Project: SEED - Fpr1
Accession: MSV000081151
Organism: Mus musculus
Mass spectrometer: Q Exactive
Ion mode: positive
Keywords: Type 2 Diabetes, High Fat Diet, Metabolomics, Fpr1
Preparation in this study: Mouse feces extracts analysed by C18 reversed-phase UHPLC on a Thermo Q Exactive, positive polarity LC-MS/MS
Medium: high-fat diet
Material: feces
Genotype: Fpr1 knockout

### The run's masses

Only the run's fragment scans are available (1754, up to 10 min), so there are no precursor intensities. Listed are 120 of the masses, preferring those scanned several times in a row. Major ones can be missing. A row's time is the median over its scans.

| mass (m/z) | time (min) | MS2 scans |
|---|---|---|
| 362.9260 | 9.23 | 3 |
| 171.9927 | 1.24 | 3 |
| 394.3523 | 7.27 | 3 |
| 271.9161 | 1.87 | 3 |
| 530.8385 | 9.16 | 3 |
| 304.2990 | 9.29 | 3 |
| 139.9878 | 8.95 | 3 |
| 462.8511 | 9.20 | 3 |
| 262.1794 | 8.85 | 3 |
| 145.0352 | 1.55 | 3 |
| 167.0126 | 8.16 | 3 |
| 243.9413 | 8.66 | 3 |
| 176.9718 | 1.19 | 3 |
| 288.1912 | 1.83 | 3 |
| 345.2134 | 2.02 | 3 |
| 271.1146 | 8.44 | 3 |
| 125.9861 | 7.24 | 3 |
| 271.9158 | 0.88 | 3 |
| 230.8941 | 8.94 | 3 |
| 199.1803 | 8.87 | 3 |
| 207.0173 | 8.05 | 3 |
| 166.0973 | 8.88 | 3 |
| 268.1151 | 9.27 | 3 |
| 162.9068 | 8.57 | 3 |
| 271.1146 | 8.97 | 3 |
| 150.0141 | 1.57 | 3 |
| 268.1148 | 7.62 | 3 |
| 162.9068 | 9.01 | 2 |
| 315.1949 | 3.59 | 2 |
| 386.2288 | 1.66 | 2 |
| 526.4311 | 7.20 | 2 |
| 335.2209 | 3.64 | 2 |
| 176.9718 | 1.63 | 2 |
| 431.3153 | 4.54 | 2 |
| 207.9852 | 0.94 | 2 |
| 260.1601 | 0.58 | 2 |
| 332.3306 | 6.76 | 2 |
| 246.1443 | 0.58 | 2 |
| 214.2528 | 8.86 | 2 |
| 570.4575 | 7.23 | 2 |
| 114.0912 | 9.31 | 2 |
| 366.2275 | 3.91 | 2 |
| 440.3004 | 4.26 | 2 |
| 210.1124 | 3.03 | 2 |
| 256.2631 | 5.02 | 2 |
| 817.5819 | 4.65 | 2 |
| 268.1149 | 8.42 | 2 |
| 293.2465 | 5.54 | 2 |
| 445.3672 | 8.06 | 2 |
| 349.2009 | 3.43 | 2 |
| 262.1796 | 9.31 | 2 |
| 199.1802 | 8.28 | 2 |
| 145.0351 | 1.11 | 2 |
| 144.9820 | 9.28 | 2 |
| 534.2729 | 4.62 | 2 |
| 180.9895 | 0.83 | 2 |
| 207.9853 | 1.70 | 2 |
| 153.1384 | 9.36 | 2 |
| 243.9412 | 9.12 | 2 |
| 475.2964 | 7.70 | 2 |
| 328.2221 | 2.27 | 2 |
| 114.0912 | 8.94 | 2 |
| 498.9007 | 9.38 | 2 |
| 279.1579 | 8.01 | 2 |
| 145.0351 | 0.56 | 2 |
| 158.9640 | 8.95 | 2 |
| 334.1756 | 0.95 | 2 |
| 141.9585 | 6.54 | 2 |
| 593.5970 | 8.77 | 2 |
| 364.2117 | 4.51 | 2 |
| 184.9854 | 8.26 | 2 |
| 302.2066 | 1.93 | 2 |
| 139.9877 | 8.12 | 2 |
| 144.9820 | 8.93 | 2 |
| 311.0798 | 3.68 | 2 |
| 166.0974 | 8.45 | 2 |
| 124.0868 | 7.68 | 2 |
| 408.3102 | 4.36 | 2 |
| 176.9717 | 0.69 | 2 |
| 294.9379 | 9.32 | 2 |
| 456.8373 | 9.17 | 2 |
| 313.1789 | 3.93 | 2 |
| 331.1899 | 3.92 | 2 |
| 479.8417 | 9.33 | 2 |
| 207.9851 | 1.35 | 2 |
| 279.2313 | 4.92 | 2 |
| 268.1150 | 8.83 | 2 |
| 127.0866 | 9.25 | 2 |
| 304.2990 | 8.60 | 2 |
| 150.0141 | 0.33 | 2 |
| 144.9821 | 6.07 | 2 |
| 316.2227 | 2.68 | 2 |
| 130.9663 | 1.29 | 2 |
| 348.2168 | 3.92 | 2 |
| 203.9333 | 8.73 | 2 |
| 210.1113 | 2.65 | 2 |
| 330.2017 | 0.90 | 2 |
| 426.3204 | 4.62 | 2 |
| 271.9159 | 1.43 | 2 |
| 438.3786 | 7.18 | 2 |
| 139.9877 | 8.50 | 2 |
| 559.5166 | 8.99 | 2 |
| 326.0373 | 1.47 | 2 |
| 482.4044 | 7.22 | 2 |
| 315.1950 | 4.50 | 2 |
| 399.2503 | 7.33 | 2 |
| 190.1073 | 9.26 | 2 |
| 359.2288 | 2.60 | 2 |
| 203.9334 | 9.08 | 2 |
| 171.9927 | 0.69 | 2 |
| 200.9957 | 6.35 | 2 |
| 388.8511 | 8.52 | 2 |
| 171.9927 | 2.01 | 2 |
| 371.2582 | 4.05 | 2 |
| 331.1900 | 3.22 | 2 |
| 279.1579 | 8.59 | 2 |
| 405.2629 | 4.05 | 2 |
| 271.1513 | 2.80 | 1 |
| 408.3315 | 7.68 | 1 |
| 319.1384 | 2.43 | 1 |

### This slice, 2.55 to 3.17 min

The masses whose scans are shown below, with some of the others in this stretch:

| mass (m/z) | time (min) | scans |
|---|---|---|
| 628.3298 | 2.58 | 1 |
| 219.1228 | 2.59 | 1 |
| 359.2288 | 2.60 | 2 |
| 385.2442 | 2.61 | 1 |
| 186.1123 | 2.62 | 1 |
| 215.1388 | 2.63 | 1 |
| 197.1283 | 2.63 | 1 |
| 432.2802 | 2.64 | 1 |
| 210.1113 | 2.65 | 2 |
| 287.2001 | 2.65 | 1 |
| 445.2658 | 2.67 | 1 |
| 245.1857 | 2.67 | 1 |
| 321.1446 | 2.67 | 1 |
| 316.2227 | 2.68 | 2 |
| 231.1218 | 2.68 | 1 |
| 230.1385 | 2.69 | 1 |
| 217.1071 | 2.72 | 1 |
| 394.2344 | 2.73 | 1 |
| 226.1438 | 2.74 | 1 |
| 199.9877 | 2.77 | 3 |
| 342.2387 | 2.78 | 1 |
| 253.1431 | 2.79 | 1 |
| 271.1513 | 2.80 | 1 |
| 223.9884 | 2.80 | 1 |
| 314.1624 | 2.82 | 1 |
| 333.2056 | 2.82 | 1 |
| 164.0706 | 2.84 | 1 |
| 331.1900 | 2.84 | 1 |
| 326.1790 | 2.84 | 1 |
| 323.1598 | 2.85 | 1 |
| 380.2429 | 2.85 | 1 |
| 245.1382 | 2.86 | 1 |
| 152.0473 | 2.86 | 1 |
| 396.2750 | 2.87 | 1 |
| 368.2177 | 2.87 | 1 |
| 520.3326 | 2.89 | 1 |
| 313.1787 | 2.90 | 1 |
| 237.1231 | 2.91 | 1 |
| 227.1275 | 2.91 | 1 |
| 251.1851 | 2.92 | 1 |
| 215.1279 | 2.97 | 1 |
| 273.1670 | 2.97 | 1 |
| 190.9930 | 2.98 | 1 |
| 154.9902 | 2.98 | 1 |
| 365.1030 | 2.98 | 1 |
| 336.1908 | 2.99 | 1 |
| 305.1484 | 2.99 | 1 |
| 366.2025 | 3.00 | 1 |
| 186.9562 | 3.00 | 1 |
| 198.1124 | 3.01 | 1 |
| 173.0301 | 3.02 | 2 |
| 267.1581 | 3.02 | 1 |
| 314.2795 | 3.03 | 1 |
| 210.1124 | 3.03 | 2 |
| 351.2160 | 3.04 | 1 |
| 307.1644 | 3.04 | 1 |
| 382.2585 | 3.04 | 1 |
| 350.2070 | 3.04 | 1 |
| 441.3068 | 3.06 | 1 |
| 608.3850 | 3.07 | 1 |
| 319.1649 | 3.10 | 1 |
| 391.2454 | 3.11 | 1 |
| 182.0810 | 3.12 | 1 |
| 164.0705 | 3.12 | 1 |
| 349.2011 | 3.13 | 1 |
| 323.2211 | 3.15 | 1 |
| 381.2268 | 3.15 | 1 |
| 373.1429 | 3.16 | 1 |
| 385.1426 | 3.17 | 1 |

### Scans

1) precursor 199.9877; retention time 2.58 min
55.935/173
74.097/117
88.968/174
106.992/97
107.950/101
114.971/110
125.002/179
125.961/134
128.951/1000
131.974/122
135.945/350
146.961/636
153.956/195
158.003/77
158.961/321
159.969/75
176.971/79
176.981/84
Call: Likely inorganic or metal-containing ion.

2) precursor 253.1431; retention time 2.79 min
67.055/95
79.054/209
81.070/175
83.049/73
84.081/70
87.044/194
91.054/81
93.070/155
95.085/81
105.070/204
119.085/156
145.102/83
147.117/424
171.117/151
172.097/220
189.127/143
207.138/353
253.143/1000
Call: Neutral losses: CH2O2 to 207.138, CH2O2 + H2O to 189.127. Small ions: 147.117 C11H15+, 145.102 C11H13+, 119.085 C9H11+, 105.070 C8H9+, 95.085 C7H11+, 93.070 C7H9+, 91.054 C7H7+, 87.044 C4H7O2+, 84.081 C5H10N+, 83.049 C5H7O+, 81.070 C6H9+, 79.054 C6H7+, 67.055 C5H7+.

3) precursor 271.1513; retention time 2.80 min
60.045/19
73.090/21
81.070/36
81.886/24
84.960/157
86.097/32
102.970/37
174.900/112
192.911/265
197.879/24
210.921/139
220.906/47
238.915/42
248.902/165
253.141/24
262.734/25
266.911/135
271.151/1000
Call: Likely inorganic or metal-containing ion.

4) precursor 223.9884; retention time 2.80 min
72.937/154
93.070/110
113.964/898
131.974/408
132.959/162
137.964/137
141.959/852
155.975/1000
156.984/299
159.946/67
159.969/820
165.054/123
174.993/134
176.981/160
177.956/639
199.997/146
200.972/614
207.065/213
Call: Likely inorganic or metal-containing ion.

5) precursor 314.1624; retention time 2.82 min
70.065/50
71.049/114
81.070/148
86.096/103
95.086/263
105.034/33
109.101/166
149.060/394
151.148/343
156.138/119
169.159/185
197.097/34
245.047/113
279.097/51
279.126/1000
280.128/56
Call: Neutral losses: H2O + NH3 to 279.126. Small ions: 169.159 C11H21O+, 156.138 C9H18NO+, 151.148 C11H19+, 109.101 C8H13+, 95.086 C7H11+, 86.096 C5H12N+, 81.070 C6H9+, 71.049 C4H7O+, 70.065 C4H8N+.

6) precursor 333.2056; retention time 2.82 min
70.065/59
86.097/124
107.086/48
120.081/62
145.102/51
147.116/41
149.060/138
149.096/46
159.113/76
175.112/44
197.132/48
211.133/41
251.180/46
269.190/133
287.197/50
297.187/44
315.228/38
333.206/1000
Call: Neutral losses: CH2O2 + H2O to 269.190. Small ions: 159.113 C7H15N2O2+, 149.096 C10H13O+, 147.116 C11H15+, 120.081 C8H10N+, 107.086 C8H11+, 86.097 C5H12N+, 70.065 C4H8N+.

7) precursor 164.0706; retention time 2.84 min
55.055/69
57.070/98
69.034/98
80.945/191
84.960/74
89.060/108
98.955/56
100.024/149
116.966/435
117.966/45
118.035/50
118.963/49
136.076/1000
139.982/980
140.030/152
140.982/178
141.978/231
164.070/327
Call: Ion formula probably C9H10NO2+. This ion alone may not settle the call. Some main peaks are unassigned, so the spectrum may be mixed.

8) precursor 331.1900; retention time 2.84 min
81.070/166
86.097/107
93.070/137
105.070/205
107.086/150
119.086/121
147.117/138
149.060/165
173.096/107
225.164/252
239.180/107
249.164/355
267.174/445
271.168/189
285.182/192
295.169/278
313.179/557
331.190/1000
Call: Neutral losses: H2O to 313.179, 2 H2O to 295.169, C2H4O2 to 271.168, CH2O2 + H2O to 267.174. Small ions: 147.117 C11H15+, 119.086 C9H11+, 107.086 C8H11+, 105.070 C8H9+, 93.070 C7H9+, 86.097 C5H12N+, 81.070 C6H9+.

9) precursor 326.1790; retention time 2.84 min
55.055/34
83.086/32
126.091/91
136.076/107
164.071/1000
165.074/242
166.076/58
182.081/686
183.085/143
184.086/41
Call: Small ions: 136.076 C8H10NO+, 126.091 C7H12NO+. Tentative formulas, best first: C17H28NO3S+, score 0.08.

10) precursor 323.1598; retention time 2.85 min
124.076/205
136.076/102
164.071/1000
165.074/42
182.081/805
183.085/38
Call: Ion formula probably C16H23N2O5+.
Peak assignments: 182.081 C9H12NO3+ loss of C7H11NO2; 164.071 C9H10NO2+ loss of C7H13NO3; 136.076 C8H10NO+ loss of C8H13NO4; 124.076 C7H10NO+ loss of C9H13NO4

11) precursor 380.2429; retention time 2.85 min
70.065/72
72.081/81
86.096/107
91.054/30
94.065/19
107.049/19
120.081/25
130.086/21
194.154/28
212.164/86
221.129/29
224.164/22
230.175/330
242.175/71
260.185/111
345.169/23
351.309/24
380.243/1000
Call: C21H34NO5+; most likely C21H33NO5 as [M+H]+. No structure assigned. A better scan would help confirm this.
Peak assignments: 380.243 precursor; 260.185 C13H26NO4+ loss of C8H8O; 242.175 C13H24NO3+ loss of C8H10O2; 230.175 C12H24NO3+ loss of C9H10O2; 224.164 C13H22NO2+ loss of C8H12O3; 212.164 C12H22NO2+ loss of C9H12O3; 194.154 C12H20NO+ loss of C9H14O4; 130.086 C6H12NO2+; 120.081 C8H10N+; 107.049 C7H7O+; 94.065 C6H8N+; 91.054 C7H7+; 86.096 C5H12N+; 72.081 C4H10N+; 70.065 C4H8N+

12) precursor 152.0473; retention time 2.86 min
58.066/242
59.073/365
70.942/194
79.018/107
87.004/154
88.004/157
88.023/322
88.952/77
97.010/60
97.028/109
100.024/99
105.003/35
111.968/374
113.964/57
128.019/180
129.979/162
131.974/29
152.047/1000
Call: Ion formula probably C6H11KNO+. This ion alone may not settle the call.

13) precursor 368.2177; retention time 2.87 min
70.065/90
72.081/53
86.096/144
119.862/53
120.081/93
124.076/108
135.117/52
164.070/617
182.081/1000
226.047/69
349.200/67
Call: Ion formula probably C18H30N3O5+. This ion alone may not settle the call.
Peak assignments: 182.081 C9H12NO3+ loss of C9H18N2O2; 164.070 C9H10NO2+; 135.117 C10H15+; 124.076 C7H10NO+; 120.081 C8H10N+; 86.096 C5H12N+; 72.081 C4H10N+; 70.065 C4H8N+

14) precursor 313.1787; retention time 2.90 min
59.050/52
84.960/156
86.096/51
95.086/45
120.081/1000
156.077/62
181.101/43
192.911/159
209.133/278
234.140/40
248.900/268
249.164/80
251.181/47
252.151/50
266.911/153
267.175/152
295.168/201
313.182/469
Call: Neutral losses: H2O to 295.168. Small ions: 120.081 C8H10N+, 86.096 C5H12N+, 59.050 C3H7O+.

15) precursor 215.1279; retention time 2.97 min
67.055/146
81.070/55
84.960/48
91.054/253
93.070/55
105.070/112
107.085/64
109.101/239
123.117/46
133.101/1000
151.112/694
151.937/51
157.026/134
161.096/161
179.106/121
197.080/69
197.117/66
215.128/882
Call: C11H19O4+; most likely C11H18O4 as [M+H]+. No structure assigned.
Peak assignments: 215.128 precursor; 197.117 C11H17O3+ loss of H2O; 179.106 C11H15O2+ loss of 2 H2O; 161.096 C11H13O+ loss of 3 H2O; 151.112 C10H15O+ loss of CH2O2 + H2O; 133.101 C10H13+; 123.117 C9H15+ loss of C2H4O4; 109.101 C8H13+ loss of C3H6O4; 107.085 C8H11+ loss of C3H8O4; 105.070 C8H9+; 93.070 C7H9+ loss of C4H10O4; 91.054 C7H7+; 81.070 C6H9+ loss of C5H10O4; 67.055 C5H7+ loss of C6H12O4

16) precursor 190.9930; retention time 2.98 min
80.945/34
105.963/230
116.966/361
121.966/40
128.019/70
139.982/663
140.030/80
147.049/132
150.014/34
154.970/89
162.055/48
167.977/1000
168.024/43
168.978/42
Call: Likely inorganic or metal-containing ion.

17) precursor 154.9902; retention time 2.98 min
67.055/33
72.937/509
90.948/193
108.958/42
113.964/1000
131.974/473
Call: Likely inorganic or metal-containing ion.

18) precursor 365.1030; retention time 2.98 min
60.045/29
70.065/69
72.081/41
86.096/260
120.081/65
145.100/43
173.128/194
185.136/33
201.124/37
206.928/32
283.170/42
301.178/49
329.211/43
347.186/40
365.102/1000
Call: Small ions: 173.128 C8H17N2O2+, 120.081 C8H10N+, 86.096 C5H12N+, 72.081 C4H10N+, 70.065 C4H8N+, 60.045 C2H6NO+.

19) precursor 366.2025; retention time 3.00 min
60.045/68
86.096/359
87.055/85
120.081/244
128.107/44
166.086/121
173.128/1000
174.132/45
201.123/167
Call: Tentatively Ser-Leu-Phe, CC(C)CC(NC(=O)C(N)CO)C(=O)NC(Cc1ccccc1)C(=O)O or a related isomer (C18H27N3O5, [M+H]+).
Peak assignments: 201.123 C9H17N2O3+ loss of C9H11NO2; 173.128 C8H17N2O2+ loss of C10H11NO3; 166.086 C9H12NO2+; 128.107 C7H14NO+; 120.081 C8H10N+; 87.055 C3H7N2O+; 86.096 C5H12N+; 60.045 C2H6NO+
Possible structures for C18H27N3O5 [M+H]+ (probability): Ser-Leu-Phe, CC(C)CC(NC(=O)C(N)CO)C(=O)NC(Cc1ccccc1)C(=O)O, p=0.26; Ser-Ile-Phe, CCC(C)C(NC(=O)C(N)CO)C(=O)NC(Cc1ccccc1)C(=O)O, p=0.07; not listed, p=0.67

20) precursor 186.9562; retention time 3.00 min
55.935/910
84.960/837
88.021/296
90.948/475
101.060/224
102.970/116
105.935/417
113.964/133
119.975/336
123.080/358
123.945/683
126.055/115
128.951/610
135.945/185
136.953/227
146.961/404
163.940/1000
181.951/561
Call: Likely inorganic or metal-containing ion.

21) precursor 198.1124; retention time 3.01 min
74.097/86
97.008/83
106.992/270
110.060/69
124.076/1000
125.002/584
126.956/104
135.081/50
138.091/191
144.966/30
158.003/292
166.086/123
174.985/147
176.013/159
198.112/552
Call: Ion formula probably C10H16NO3+.

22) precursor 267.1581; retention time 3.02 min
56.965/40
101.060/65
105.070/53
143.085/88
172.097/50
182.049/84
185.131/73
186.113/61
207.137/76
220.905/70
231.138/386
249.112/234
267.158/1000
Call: Ion formula probably C15H23O4+. A better scan would help confirm this.
Peak assignments: 267.158 precursor; 231.138 C15H19O2+ loss of 2 H2O; 207.137 C13H19O2+ loss of C2H4O2; 143.085 C11H11+; 105.070 C8H9+ loss of C7H14O4; 101.060 C5H9O2+ loss of C10H14O2

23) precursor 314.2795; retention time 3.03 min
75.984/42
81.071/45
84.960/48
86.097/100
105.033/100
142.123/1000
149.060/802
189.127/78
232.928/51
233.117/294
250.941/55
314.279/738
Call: Tentative formulas, best first: C17H36N3O2+, score 0.59. If right, neutral C17H35N3O2, [M+H]+. If C17H36N3O2+: assigned ions: 149.060 C9H9O2+, 142.123 C8H16NO+, 105.033 C7H5O+, 86.097 C5H12N+, 81.071 C6H9+.

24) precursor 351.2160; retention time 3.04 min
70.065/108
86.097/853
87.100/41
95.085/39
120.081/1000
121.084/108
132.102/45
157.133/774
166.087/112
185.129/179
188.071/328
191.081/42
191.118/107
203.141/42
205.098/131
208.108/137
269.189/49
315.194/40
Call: Small ions: 157.133 C8H17N2O+, 120.081 C8H10N+, 86.097 C5H12N+, 70.065 C4H8N+.

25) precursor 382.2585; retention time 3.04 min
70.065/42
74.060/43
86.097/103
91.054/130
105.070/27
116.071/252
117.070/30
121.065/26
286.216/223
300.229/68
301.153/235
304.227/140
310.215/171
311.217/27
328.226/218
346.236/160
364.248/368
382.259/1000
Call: C21H36NO5+; most likely C21H35NO5 as [M+H]+. No structure assigned.
Peak assignments: 382.259 precursor; 364.248 C21H34NO4+ loss of H2O; 328.226 C21H30NO2+ loss of 3 H2O; 310.215 C21H28NO+; 304.227 C19H30NO2+ loss of C2H6O3; 286.216 C19H28NO+; 121.065 C8H9O+; 117.070 C9H9+; 116.071 C5H10NO2+; 105.070 C8H9+; 91.054 C7H7+; 86.097 C5H12N+; 74.060 C3H8NO+; 70.065 C4H8N+
Possible structures for C21H35NO5 [M+H]+ (probability): OCC1C(O)C(O)C(O)C(O)N1CCCCCCCCCc1ccccc1, p=0.06; OCC1NC(CCCCCCCCCc2ccc(O)cc2)C(O)C(O)C1O, p=0.05; not listed, p=0.89

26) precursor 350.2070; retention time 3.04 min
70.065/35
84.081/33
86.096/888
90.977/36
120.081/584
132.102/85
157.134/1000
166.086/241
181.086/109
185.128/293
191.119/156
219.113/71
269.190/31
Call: Tentatively Ala-Leu-Phe, CC(C)CC(NC(=O)C(C)N)C(=O)NC(Cc1ccccc1)C(=O)O or a related isomer (C18H27N3O4, [M+H]+). Likely class: Polypeptides.
Peak assignments: 219.113 C12H15N2O2+ loss of C6H13NO2; 191.119 C11H15N2O+ loss of C7H13NO3; 185.128 C9H17N2O2+ loss of C9H11NO2; 181.086 C10H13O3+ loss of C8H15N3O; 166.086 C9H12NO2+ loss of C9H16N2O2; 157.134 C8H17N2O+ loss of C10H11NO3; 132.102 C6H14NO2+; 120.081 C8H10N+; 86.096 C5H12N+
Possible structures for C18H27N3O4 [M+H]+ (probability): Ala-Leu-Phe, CC(C)CC(NC(=O)C(C)N)C(=O)NC(Cc1ccccc1)C(=O)O, p=0.40; Ala-Ile-Phe, CCC(C)C(NC(=O)C(C)N)C(=O)NC(Cc1ccccc1)C(=O)O, p=0.04; Ala-Phe-Leu, CC(C)CC(NC(=O)C(Cc1ccccc1)NC(=O)C(C)N)C(=O)O, p=0.03; not listed, p=0.53

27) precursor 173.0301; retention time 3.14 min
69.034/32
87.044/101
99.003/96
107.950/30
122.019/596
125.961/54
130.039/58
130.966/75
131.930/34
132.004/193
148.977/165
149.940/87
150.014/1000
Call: Likely inorganic or metal-containing ion. A better scan would help confirm this.

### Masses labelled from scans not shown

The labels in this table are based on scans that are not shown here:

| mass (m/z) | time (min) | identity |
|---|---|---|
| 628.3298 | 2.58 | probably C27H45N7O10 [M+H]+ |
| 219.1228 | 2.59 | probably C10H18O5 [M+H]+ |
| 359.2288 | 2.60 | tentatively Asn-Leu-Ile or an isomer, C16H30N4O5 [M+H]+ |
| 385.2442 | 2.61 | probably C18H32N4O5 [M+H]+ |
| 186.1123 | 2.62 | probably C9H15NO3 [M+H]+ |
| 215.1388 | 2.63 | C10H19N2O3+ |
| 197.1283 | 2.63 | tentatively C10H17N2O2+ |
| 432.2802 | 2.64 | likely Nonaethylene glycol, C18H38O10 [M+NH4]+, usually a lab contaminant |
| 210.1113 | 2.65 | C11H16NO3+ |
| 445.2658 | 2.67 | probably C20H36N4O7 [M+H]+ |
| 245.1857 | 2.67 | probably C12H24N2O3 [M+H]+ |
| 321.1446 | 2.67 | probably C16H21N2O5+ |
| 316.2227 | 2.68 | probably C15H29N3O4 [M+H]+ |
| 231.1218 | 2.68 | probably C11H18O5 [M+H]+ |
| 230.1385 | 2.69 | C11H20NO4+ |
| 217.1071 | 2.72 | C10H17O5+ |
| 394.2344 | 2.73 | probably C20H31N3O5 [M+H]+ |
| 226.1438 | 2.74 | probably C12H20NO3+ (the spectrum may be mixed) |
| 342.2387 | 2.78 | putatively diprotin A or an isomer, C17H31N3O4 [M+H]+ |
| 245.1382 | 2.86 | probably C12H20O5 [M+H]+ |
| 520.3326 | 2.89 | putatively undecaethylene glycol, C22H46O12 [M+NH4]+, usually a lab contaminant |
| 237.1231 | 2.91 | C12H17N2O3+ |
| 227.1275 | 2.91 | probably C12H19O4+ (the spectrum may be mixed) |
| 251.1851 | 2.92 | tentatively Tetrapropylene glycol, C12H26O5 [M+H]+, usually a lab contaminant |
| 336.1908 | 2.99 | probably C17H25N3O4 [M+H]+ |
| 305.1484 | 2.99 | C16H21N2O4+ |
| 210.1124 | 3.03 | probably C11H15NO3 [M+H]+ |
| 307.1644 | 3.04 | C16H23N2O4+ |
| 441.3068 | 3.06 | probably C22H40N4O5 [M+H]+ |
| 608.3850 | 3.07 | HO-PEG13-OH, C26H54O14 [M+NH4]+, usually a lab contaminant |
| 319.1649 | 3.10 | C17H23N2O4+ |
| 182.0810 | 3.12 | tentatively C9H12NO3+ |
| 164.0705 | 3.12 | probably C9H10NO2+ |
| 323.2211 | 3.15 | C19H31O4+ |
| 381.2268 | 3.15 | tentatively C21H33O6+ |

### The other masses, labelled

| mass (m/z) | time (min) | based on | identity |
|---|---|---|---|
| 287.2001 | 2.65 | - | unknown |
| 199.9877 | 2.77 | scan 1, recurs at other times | probably an inorganic or metal-containing ion (perhaps background, or a peak's tail) |
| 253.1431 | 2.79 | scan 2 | unknown |
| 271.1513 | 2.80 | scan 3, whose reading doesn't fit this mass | unknown |
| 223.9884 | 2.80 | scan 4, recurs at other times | probably an inorganic or metal-containing ion (perhaps background, or a peak's tail) |
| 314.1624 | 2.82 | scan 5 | unknown |
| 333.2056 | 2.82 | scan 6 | unknown |
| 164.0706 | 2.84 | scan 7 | tentatively C9H10NO2+ (the spectrum may be mixed) |
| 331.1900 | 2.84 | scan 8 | unknown |
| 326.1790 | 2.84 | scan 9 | unknown |
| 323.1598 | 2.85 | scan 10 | tentatively C16H23N2O5+ |
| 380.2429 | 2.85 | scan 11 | probably C21H33NO5 [M+H]+ |
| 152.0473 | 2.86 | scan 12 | tentatively C6H11KNO+ |
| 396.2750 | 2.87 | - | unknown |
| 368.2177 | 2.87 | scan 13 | tentatively C18H30N3O5+ |
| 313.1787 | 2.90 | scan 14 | unknown |
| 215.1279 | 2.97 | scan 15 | probably C11H18O4 [M+H]+ |
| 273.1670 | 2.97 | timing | probably [M+Na]+ of the molecule that gives 251.1851 (tentatively Tetrapropylene glycol), usually a lab contaminant |
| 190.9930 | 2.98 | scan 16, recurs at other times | probably an inorganic or metal-containing ion (perhaps background, or a peak's tail) |
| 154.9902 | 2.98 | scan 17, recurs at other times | probably an inorganic or metal-containing ion (perhaps background, or a peak's tail) |
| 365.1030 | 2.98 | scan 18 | unknown |
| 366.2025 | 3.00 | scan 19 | tentatively Ser-Leu-Phe or an isomer, C18H27N3O5 [M+H]+ |
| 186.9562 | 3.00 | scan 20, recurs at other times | probably an inorganic or metal-containing ion (perhaps background, or a peak's tail) |
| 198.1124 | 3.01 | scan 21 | tentatively C10H16NO3+ |
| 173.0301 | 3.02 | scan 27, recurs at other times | probably an inorganic or metal-containing ion (perhaps background, or a peak's tail) |
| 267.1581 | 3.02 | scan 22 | tentatively C15H23O4+ |
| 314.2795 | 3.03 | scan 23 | unknown |
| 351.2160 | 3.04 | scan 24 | unknown |
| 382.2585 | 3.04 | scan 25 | probably C21H35NO5 [M+H]+ |
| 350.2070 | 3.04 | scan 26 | tentatively Ala-Leu-Phe or an isomer, C18H27N3O4 [M+H]+ |
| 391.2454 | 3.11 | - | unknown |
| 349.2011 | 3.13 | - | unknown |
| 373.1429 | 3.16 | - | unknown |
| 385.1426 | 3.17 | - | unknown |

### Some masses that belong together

- At 2.92 min, 2 masses probably come from one molecule, tentatively Tetrapropylene glycol (C12H26O5), usually a lab contaminant: 251.1851 [M+H]+ and 273.1670 [M+Na]+.